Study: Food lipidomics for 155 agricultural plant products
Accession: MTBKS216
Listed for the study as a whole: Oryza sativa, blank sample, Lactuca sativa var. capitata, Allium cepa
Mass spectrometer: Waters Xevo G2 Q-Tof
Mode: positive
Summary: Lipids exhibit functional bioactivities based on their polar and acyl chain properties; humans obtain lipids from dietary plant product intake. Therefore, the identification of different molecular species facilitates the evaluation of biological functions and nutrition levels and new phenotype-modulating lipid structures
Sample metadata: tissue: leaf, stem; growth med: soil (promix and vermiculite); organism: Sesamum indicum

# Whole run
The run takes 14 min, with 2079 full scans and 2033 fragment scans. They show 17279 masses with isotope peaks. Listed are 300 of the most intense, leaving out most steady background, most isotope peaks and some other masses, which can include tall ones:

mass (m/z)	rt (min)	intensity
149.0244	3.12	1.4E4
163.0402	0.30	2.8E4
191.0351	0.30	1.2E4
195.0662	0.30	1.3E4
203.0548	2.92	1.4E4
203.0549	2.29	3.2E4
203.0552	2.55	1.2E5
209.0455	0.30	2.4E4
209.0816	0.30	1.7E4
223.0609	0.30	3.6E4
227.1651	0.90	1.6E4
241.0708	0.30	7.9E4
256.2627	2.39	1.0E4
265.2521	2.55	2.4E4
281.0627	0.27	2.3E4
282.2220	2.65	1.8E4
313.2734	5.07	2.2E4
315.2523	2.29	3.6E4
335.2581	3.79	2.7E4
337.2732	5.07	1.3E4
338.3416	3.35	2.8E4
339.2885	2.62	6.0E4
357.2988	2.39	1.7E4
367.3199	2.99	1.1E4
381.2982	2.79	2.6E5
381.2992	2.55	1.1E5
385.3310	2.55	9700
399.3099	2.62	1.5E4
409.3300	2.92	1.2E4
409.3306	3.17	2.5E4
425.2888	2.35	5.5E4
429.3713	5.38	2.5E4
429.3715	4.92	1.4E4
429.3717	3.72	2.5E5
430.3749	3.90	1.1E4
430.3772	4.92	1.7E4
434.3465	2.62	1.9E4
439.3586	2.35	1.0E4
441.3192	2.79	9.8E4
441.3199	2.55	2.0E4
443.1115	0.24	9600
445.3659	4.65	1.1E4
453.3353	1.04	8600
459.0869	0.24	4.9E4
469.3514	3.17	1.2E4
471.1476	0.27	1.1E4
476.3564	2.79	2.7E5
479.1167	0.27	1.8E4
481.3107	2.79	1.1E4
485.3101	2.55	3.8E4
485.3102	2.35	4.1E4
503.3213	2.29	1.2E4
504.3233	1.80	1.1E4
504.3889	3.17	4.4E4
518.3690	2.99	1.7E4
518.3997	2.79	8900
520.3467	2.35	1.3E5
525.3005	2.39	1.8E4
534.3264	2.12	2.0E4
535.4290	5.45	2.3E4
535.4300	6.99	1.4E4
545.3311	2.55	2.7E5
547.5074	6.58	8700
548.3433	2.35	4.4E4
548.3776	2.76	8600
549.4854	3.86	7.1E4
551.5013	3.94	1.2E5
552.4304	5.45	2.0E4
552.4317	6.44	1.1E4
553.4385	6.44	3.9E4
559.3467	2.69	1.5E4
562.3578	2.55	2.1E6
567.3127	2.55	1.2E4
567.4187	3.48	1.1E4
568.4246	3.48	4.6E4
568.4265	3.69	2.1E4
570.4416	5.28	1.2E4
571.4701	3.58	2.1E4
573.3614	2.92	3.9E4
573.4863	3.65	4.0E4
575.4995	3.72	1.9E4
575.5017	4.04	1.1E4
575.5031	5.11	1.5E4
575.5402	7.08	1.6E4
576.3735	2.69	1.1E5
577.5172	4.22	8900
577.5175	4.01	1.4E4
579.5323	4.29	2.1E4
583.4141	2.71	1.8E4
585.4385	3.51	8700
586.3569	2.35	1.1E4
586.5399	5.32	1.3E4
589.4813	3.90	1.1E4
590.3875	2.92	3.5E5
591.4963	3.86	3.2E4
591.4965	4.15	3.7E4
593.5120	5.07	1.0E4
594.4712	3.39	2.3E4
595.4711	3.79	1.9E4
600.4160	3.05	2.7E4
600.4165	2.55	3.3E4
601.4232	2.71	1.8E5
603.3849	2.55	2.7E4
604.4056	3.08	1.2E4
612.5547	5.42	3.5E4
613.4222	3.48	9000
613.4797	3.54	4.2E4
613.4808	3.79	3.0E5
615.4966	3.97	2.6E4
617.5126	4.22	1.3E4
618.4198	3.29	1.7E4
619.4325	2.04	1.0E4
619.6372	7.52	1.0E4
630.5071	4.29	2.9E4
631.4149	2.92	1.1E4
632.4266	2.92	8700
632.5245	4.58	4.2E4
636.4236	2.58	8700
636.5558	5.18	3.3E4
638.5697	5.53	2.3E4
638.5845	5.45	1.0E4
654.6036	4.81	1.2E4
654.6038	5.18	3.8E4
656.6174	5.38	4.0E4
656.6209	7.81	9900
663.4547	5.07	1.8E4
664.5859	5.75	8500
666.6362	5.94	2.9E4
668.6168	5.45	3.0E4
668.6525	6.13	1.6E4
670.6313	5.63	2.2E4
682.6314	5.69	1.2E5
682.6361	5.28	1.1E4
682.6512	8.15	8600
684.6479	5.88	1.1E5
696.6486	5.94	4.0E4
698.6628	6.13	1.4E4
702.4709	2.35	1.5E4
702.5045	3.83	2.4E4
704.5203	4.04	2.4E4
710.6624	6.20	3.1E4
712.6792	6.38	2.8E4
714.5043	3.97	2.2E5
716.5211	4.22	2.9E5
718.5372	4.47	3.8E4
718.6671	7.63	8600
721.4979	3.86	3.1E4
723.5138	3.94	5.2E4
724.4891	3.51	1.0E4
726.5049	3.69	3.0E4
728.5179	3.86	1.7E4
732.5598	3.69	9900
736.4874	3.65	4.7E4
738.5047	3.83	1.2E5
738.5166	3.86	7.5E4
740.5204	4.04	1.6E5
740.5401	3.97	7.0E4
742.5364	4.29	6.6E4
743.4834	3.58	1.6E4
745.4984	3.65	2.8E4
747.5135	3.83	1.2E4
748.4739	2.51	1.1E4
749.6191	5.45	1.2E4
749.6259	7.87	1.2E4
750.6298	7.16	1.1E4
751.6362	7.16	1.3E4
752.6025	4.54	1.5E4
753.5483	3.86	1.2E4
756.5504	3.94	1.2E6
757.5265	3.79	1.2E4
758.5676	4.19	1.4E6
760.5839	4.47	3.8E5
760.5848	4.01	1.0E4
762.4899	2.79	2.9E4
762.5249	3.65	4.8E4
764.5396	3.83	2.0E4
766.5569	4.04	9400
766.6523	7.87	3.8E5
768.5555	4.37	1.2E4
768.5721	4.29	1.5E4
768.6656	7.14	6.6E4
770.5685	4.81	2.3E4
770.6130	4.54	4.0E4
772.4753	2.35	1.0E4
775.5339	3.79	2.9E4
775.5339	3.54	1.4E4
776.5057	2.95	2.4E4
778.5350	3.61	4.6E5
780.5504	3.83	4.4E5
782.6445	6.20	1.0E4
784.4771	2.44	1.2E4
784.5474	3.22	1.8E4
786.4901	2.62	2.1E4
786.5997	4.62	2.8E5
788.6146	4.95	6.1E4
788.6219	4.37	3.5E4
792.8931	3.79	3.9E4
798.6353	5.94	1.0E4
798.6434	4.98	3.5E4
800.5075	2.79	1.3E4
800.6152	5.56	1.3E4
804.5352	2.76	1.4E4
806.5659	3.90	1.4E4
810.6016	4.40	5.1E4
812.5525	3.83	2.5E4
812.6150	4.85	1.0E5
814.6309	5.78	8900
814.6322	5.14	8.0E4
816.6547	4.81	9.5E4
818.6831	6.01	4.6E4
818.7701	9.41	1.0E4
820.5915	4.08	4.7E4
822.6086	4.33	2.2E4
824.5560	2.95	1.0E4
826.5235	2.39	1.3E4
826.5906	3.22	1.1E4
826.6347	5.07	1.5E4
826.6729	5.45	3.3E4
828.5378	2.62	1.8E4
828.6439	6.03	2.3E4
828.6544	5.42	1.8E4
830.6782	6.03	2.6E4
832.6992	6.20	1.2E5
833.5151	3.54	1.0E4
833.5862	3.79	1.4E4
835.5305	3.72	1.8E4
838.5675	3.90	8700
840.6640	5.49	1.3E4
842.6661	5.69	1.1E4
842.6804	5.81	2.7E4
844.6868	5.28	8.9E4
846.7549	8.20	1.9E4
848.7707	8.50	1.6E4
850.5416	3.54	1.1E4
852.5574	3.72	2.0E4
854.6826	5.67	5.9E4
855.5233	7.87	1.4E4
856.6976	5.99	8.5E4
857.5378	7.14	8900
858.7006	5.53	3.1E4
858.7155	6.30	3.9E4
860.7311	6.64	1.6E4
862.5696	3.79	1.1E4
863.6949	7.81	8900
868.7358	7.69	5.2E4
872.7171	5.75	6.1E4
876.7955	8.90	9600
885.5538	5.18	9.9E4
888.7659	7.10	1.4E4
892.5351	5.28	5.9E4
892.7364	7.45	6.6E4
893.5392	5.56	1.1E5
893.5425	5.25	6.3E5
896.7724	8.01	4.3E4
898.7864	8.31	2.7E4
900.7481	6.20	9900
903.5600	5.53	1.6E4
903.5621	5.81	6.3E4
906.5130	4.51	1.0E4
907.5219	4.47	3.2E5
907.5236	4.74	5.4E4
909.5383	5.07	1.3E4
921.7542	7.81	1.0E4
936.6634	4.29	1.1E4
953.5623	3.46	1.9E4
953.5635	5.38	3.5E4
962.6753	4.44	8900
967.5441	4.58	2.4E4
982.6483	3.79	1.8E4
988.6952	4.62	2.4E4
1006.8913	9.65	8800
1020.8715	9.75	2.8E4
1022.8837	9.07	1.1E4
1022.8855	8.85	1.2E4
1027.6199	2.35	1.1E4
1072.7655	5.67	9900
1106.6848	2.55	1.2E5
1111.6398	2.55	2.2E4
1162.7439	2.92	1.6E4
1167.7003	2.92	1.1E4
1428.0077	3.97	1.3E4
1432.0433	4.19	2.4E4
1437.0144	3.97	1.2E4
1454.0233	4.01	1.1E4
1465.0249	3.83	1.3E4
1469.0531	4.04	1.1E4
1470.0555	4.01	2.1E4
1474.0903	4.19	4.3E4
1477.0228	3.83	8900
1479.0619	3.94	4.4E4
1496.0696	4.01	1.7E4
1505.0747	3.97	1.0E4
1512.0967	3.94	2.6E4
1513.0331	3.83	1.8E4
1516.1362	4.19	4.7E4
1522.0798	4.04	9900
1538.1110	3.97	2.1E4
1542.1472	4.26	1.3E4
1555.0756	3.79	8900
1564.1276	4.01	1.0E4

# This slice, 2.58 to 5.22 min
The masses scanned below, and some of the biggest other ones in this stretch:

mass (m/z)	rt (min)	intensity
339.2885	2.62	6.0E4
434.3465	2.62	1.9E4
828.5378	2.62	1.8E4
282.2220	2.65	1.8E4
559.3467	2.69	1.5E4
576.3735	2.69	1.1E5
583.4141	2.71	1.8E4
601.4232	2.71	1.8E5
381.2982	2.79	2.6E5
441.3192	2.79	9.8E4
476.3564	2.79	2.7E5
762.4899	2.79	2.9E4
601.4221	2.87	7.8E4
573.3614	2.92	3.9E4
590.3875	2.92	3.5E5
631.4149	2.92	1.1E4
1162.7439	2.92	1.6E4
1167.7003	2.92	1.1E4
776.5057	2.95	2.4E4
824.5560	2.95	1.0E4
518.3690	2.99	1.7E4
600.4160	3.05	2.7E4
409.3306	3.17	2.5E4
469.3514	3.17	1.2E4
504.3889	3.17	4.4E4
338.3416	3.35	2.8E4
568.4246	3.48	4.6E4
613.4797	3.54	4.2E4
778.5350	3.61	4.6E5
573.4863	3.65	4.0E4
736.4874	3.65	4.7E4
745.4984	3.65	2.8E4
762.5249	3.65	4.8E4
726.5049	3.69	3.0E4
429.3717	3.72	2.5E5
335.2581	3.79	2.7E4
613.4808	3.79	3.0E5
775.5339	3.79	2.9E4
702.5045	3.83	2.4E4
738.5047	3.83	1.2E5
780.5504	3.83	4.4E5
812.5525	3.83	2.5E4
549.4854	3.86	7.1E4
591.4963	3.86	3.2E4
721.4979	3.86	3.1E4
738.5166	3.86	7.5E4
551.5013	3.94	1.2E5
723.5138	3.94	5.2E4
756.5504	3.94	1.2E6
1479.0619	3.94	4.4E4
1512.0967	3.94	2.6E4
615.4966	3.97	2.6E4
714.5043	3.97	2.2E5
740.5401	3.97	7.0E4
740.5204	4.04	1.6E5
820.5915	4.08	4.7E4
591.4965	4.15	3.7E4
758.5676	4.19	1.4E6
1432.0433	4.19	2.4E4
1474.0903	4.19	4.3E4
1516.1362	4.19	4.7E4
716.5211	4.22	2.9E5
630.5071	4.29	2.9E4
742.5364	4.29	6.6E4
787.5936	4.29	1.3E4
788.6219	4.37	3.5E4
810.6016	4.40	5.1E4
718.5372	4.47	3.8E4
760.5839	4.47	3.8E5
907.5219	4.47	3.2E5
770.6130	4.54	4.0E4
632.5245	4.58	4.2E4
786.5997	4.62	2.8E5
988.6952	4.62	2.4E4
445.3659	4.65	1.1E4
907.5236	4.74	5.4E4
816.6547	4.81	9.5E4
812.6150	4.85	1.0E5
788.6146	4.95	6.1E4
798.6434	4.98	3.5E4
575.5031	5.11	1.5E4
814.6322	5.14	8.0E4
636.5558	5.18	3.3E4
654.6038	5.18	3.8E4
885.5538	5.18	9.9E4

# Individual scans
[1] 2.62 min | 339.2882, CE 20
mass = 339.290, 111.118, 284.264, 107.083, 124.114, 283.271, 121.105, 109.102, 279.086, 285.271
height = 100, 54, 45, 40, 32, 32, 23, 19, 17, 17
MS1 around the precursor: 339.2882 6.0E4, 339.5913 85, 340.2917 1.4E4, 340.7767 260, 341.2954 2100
Ion formula C21H39O3+; adduct and structure open. Much of the strong signal is not assigned to this ion.

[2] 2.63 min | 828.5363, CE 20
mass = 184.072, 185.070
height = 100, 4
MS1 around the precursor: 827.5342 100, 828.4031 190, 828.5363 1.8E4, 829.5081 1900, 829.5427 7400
Ion formula probably C44H79NO11P+. This scan alone may not settle the call. Confidence 0.72.
Possible structures for C44H78NO11P [M+H]+ (probability): CCCCCC=CCC1C(=CC2OC2CCCC(=O)OC(COC(=O)CCCCCCCCCCCCCCC)COP(=O)([O-])OCC[N+](C)(C)C)C(=O)CC1O: 0.29; something else: 0.71
Peaks: 184.072: C5H15NO4P+

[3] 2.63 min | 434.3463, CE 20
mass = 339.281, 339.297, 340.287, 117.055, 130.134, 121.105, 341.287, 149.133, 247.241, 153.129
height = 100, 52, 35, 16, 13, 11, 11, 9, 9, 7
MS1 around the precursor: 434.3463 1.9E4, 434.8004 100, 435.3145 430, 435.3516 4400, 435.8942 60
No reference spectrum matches. Formula: undetermined. Small ions: 149.133 C11H17+, 130.134 C6H16N3+, 117.055 C5H9O3+.

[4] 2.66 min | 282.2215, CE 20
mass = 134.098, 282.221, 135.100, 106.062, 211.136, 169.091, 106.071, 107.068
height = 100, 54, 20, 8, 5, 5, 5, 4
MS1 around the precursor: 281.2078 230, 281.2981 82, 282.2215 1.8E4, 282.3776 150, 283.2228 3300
Ion formula probably C20H28N+. This scan alone may not settle the call.

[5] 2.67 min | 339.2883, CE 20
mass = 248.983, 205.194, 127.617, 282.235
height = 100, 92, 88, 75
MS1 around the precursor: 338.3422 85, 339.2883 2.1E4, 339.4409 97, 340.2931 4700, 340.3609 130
Ion formula C21H39O3+; adduct and structure open. This scan alone may not settle the call. Much of the strong signal is not assigned to this ion.

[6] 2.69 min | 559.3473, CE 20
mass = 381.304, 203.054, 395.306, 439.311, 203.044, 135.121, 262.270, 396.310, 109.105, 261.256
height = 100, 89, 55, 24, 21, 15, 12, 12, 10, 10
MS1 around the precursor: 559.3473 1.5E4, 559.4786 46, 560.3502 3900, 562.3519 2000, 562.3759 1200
Ion formula C29H51O10+; adduct and structure open. Another ion of the same compound would help confirm this.

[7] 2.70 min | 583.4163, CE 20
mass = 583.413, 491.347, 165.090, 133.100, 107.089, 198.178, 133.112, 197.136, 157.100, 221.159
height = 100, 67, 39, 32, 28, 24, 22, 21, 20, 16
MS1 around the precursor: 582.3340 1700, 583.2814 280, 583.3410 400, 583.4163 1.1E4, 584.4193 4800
Ion formula C40H55O3+; adduct and structure open. Another ion of the same compound would help confirm this.

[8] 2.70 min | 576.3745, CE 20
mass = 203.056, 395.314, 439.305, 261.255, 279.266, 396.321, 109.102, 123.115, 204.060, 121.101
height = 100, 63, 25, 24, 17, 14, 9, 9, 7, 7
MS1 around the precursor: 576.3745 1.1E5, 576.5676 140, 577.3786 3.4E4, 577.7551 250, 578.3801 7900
C29H54NO10+; most likely C29H50O10 as [M+NH4]+. No structure assigned. Confidence 0.91.
Peaks: 439.305: C25H43O6+; 395.314: C24H43O4+; 203.056: C8H11O6+; 109.102: C8H13+

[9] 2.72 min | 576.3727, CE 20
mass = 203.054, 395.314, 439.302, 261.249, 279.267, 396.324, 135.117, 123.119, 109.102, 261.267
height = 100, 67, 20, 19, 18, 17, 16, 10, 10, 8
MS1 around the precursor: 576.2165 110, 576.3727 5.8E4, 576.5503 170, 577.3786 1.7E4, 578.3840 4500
C29H54NO10+; most likely C29H50O10 as [M+NH4]+. No structure assigned. Confidence 0.90.
Peaks: 395.314: C24H43O4+; 279.267: C19H35O+; 203.054: C8H11O6+; 135.117: C10H15+; 109.102: C8H13+

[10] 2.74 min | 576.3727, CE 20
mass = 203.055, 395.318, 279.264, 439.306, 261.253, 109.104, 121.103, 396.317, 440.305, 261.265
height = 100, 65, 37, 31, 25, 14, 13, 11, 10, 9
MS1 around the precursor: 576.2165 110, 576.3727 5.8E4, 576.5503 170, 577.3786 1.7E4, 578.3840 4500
Ion formula C29H54NO10+; adduct and structure open. Confidence 0.95.
Peaks: 439.306: C25H43O6+; 395.318: C27H41NO+•; 203.055: C8H11O6+

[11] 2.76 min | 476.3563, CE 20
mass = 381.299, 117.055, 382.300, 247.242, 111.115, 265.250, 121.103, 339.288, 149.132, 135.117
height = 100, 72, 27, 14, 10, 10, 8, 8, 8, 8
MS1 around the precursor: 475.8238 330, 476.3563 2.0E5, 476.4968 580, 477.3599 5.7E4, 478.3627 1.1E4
C25H50NO7+; most likely C25H46O7 as [M+NH4]+. No structure assigned. Confidence 0.94.
Possible structures for C25H46O7 [M+NH4]+ (probability): CCCCCCCCCCCCCCCC(CC(=O)OC(CO)COC(C)=O)OC(C)=O: 0.09; something else: 0.91
Peaks: 381.299: C23H41O4+; 339.288: C21H39O3+; 247.242: C18H31+; 149.132: C11H17+; 135.117: C10H15+; 117.055: C5H9O3+

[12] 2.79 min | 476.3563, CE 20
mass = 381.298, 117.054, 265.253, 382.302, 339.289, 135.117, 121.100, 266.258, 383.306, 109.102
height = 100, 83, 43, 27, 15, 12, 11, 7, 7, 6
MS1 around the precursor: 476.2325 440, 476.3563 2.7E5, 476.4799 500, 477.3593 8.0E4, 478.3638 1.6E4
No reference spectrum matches. Formula: undetermined. Small ions: 135.117 C10H15+, 117.054 C5H9O3+, 109.102 C8H13+.

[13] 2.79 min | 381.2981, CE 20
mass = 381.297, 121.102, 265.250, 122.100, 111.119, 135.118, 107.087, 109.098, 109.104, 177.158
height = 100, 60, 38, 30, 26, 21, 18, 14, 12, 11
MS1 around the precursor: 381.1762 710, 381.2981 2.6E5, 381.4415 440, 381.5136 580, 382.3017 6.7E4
Elutes with scan 11, which has this ion among its fragments, so it may be a piece formed before the scan. From this scan alone: Ion formula probably C21H42NaO4+. Another ion of the same compound would help confirm this.

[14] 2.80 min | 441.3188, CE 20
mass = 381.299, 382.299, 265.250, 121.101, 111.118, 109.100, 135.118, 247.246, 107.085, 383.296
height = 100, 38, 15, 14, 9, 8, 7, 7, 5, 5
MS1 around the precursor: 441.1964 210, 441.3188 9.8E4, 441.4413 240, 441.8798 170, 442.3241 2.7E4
Comes out with scan 11, and together they fit one molecule, C25H46O7, as [M+NH4]+ there and [M+H-H2O]+ here. Going by this scan only: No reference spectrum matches. Formula: undetermined. Losses from the precursor: C2H4O2 to 381.299. Small ions: 109.100 C8H13+, 107.085 C8H11+.

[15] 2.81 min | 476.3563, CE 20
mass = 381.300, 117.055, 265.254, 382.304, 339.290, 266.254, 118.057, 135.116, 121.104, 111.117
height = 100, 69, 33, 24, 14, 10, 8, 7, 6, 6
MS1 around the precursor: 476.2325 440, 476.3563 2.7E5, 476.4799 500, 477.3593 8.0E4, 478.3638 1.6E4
C25H50NO7+; most likely C25H46O7 as [M+NH4]+. No structure assigned. Confidence 0.95.
Possible structures for C25H46O7 [M+NH4]+ (probability): CCCCCCCCCCCCCCCC(CC(=O)OC(CO)COC(C)=O)OC(C)=O: 0.09; something else: 0.91
Peaks: 381.300: C23H41O4+; 339.290: C21H39O3+; 135.116: C10H15+; 117.055: C5H9O3+; 111.117: C8H15+

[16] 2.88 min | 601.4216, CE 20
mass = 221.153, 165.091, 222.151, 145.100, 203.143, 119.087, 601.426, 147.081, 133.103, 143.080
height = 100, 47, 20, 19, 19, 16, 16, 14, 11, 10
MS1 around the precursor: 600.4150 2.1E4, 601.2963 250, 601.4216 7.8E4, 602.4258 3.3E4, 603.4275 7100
Ion formula C40H57O4+; adduct and structure open. Confidence 1.00.
Peaks: 601.426: C40H57O4+ (precursor); 221.153: C14H21O2+; 203.143: C14H19O+; 165.091: C10H13O2+; 147.081: C10H11O+

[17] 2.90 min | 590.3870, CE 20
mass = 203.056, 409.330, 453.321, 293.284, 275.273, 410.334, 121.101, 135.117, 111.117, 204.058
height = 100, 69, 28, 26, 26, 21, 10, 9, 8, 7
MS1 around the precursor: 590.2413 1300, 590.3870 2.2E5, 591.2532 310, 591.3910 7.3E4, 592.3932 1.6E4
C30H56NO10+; most likely C30H52O10 as [M+NH4]+. No structure assigned. Confidence 0.75.
Peaks: 453.321: C26H45O6+; 409.330: C25H45O4+; 293.284: C20H37O+; 275.273: C20H35+; 203.056: C8H11O6+; 135.117: C10H15+; 111.117: C8H15+

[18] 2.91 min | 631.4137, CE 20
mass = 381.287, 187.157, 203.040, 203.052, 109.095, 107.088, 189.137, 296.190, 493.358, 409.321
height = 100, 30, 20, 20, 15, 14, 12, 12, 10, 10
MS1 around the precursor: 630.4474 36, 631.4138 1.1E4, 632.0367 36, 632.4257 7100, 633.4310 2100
Ion formula probably C32H59N2O10+. Another ion of the same compound would help confirm this. Confidence 0.73.
Peaks: 381.287: C22H39NO4+•; 203.052: C3H11N2O8+

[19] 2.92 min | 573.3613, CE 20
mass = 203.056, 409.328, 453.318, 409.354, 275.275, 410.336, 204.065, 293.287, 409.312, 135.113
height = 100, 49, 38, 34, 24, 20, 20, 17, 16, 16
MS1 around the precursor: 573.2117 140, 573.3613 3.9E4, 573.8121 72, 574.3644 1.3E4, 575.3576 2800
Elutes with scan 17, and the two masses fit one molecule, C30H52O10, as [M+NH4]+ there and [M+H]+ here. So this ion is probably C30H53O10+.

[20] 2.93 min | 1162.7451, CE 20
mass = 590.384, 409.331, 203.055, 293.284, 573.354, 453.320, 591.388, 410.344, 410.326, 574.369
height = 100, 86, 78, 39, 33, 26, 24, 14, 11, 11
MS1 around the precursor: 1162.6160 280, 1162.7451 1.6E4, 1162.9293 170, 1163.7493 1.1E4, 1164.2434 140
Appears at about the same time as scan 17, and together they fit one molecule, C30H52O10, as [M+NH4]+ there and [2M+NH4]+ here. The ion is then C60H108NO20+.
Peaks: 453.320: C26H45O6+; 410.326: C24H44NO4+; 409.331: C25H45O4+; 293.284: C20H37O+; 203.055: C8H11O6+

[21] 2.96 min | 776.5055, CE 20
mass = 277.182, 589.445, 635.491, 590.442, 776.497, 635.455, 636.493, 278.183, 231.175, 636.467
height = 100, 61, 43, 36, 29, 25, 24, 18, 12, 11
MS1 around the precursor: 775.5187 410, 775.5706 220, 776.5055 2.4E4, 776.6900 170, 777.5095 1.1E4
Ion formula probably C40H75NO11P+.
Peaks: 635.491: C38H67O7+; 635.455: C37H63O8+; 590.442: C35H60NO6+; 589.445: C36H61O6+; 277.182: C20H23N+•; 231.175: C16H23O+

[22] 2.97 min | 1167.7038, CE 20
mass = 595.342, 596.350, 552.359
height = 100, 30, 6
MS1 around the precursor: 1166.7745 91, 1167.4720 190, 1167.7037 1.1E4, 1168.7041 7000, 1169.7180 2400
Elutes with scan 17, and together they fit one molecule, C30H52O10, as [M+NH4]+ there and [2M+Na]+ here. The ion is then C60H104NaO20+.

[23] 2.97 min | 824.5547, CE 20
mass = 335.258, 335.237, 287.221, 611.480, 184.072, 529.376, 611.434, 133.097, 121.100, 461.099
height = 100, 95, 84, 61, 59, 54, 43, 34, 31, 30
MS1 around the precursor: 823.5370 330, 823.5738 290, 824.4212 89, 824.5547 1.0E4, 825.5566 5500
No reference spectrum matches. Formula: undetermined. Small ions: 133.097 C5H13N2O2+.

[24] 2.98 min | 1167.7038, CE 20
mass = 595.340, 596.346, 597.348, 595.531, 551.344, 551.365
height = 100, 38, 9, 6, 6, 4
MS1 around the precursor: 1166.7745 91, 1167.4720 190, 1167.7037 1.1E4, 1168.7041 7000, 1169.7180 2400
Appears at about the same time as scan 17, and together they fit one molecule, C30H52O10, as [M+NH4]+ there and [2M+Na]+ here. The ion is then C60H104NaO20+.

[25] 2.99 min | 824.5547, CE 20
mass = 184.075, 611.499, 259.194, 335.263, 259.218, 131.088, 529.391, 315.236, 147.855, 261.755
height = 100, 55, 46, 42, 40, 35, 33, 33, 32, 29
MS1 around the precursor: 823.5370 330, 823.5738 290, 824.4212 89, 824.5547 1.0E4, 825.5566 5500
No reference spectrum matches. Formula: undetermined.

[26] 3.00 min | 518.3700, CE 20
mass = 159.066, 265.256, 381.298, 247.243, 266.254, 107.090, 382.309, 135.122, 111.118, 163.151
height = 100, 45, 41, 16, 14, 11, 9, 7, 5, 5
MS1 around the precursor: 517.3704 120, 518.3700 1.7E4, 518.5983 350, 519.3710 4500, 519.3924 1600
Tentatively 2,3-diacetyloxypropyl 9-acetyloxyoctadecanoate, CCCCCCCCCC(CCCCCCCC(=O)OCC(COC(C)=O)OC(C)=O)OC(C)=O or a related isomer (C27H48O8, [M+NH4]+). This scan alone may not settle the call. Confidence 0.52.
Peaks: 382.309: C26H40NO+; 381.298: C23H41O4+; 247.243: C18H31+; 159.066: C7H11O4+

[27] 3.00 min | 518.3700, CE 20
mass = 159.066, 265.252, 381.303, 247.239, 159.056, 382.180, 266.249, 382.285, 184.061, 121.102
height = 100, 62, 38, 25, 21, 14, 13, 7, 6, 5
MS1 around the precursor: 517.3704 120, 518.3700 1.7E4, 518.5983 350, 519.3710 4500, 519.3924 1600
Ion formula C27H52NO8+; adduct and structure open. This scan alone may not settle the call.

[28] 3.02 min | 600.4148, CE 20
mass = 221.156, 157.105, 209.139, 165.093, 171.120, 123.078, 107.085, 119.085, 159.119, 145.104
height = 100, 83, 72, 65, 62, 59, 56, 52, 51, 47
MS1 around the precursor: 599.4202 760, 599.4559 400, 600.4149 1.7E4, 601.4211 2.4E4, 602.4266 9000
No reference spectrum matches. Formula: undetermined. Small ions: 119.085 C9H11+, 107.085 C8H11+.

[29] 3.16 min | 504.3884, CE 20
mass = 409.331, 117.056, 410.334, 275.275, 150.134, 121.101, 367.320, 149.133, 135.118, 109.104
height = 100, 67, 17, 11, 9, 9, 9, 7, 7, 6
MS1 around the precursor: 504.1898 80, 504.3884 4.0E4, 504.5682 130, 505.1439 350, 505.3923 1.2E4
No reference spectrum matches. Formula: undetermined. Small ions: 149.133 C11H17+.

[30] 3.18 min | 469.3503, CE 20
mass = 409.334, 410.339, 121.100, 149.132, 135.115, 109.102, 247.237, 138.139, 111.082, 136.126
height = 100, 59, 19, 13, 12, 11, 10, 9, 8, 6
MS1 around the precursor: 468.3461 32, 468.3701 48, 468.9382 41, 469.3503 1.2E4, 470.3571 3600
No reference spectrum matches. Formula: undetermined. Small ions: 149.132 C11H17+.

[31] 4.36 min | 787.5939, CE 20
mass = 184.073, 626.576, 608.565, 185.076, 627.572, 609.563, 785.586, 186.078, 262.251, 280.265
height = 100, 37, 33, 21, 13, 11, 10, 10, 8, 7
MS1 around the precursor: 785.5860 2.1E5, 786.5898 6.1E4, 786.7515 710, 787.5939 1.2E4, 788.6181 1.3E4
Ion formula probably C43H84N2O8P+. This scan alone may not settle the call. Confidence 0.76.
Peaks: 609.563: C42H73O2+; 280.265: C18H34NO+; 184.073: C5H15NO4P+

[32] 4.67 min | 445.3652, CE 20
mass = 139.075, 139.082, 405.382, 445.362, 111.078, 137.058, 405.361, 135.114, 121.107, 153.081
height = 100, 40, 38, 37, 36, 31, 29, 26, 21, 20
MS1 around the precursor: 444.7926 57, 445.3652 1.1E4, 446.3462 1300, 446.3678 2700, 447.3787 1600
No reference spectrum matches. Formula: undetermined.

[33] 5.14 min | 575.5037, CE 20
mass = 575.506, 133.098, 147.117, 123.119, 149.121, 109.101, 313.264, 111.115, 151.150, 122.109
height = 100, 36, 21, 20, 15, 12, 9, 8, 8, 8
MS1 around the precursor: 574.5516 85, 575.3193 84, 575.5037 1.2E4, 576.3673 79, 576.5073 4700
Ion formula probably C37H67O4+. This scan alone may not settle the call.

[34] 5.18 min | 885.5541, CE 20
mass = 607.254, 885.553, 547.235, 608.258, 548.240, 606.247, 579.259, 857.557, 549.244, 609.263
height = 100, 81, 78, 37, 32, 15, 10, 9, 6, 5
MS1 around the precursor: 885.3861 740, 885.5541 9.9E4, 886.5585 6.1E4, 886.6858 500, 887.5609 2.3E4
C55H73N4O6+; most likely C55H72N4O6 as [M+H]+. No structure assigned. Confidence 0.90.
Peaks: 885.553: C55H73N4O6+ (precursor); 857.557: C54H73N4O5+ (CO lost); 607.254: C35H35N4O6+; 606.247: C35H34N4O6+•; 579.259: C34H35N4O5+; 547.235: C33H31N4O4+

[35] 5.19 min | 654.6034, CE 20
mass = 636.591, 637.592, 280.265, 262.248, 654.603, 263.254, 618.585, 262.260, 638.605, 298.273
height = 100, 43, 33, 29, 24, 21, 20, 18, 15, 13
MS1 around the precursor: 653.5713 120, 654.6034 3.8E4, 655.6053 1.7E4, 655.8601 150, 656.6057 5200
A weak lead: Cer 40:1;O4, C40H79NO5, [M+H]+.

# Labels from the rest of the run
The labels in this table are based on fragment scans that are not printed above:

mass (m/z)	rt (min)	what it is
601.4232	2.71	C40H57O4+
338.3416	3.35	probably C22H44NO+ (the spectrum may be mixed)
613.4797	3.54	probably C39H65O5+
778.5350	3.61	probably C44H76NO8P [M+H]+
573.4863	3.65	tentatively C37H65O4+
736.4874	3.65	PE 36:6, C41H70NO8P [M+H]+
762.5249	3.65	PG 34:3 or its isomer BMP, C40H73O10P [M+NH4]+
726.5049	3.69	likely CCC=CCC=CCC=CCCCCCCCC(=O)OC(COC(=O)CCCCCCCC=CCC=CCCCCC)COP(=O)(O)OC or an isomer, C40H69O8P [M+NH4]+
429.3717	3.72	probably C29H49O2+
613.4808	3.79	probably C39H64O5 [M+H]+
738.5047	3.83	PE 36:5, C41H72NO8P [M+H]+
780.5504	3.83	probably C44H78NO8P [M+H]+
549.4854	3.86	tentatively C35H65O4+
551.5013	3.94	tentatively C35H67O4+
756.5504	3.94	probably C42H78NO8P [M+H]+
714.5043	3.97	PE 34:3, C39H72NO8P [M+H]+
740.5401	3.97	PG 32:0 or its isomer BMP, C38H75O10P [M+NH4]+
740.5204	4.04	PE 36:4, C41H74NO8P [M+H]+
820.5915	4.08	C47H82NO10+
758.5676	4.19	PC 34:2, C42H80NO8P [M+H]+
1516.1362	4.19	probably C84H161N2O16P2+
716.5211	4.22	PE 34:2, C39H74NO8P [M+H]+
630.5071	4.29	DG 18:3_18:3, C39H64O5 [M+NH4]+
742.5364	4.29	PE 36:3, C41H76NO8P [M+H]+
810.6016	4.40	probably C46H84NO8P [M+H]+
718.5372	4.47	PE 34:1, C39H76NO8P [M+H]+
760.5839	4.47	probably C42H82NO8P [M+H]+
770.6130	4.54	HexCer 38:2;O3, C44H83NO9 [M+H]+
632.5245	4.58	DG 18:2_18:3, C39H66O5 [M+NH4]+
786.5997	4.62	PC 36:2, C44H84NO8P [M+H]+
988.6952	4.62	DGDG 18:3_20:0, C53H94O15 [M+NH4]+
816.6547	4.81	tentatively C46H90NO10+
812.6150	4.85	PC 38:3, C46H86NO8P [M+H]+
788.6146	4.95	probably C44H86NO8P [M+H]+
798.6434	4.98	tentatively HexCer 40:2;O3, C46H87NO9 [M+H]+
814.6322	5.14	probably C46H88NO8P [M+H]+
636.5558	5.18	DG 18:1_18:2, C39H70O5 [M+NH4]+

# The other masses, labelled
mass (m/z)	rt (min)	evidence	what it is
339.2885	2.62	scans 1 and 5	probably C21H39O3+ (the spectrum may be mixed)
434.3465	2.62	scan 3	unlabelled
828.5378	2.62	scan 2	tentatively C44H79NO11P+
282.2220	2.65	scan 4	tentatively C20H28N+
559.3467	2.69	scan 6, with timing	probably [M+H]+ of the molecule that gives 576.3735 (C29H50O10)
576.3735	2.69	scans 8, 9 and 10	probably C29H50O10 [M+NH4]+
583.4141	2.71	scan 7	probably C40H55O3+
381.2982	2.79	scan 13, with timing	C21H42NaO4+, probably an in-source fragment of the molecule that gives 476.3564 (C25H46O7)
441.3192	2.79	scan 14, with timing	probably [M+H-H2O]+ of the molecule that gives 476.3564 (C25H46O7)
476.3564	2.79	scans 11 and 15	probably C25H46O7 [M+NH4]+
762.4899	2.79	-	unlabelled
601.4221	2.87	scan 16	C40H57O4+
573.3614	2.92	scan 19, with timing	probably [M+H]+ of the molecule that gives 590.3875 (C30H52O10)
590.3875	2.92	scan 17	probably C30H52O10 [M+NH4]+
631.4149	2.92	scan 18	tentatively C32H59N2O10+
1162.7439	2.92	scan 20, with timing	probably [2M+NH4]+ of the molecule that gives 590.3875 (C30H52O10)
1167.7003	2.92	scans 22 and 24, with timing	probably [2M+Na]+ of the molecule that gives 590.3875 (C30H52O10)
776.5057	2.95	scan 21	tentatively C40H75NO11P+
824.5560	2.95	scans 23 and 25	unlabelled
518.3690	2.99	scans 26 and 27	tentatively 2,3-diacetyloxypropyl 9-acetyloxyoctadecanoate or an isomer, C27H48O8 [M+NH4]+
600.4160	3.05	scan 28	unlabelled
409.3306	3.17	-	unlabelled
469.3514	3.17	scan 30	unlabelled
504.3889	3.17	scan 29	unlabelled
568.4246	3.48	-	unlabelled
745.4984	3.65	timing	probably [M+H]+ of the molecule that gives 762.5249 (PG 34:3 or its isomer BMP)
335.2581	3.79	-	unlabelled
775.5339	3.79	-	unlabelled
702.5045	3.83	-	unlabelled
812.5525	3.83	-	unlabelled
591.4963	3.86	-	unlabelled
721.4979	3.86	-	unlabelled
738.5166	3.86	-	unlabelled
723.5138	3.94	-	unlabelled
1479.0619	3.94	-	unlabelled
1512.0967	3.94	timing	probably [2M+H]+ of the molecule that gives 756.5504 (C42H78NO8P)
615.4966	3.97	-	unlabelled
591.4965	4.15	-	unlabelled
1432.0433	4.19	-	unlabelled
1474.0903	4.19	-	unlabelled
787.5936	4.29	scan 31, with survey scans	probably an isotope peak of 784.5829, and not the ion that its scan alone suggests
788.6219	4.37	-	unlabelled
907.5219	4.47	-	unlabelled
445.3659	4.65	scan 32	unlabelled
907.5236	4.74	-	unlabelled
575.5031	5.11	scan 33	tentatively C37H67O4+
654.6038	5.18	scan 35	tentatively Cer 40:1;O4, C40H79NO5 [M+H]+
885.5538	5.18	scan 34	probably C55H72N4O6 [M+H]+

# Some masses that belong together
- At 2.69 min, 2 masses probably come from one molecule, C29H50O10: 576.3735 [M+NH4]+ and 559.3467 [M+H]+.
- At 2.79 min, 3 masses probably come from one molecule, C25H46O7: 476.3564 [M+NH4]+, 441.3192 [M+H-H2O]+ and 381.2982 fragment.
- At 2.92 min, 4 masses probably come from one molecule, C30H52O10: 590.3875 [M+NH4]+, 573.3614 [M+H]+, 1167.7003 [2M+Na]+ and 1162.7439 [2M+NH4]+.
- At 3.65 min, 2 masses probably come from one molecule, PG 34:3 or its isomer BMP (C40H73O10P): 762.5249 [M+NH4]+ and 745.4984 [M+H]+.
- At 3.94 min, 2 masses probably come from one molecule, C42H78NO8P: 756.5504 [M+H]+ and 1512.0967 [2M+H]+.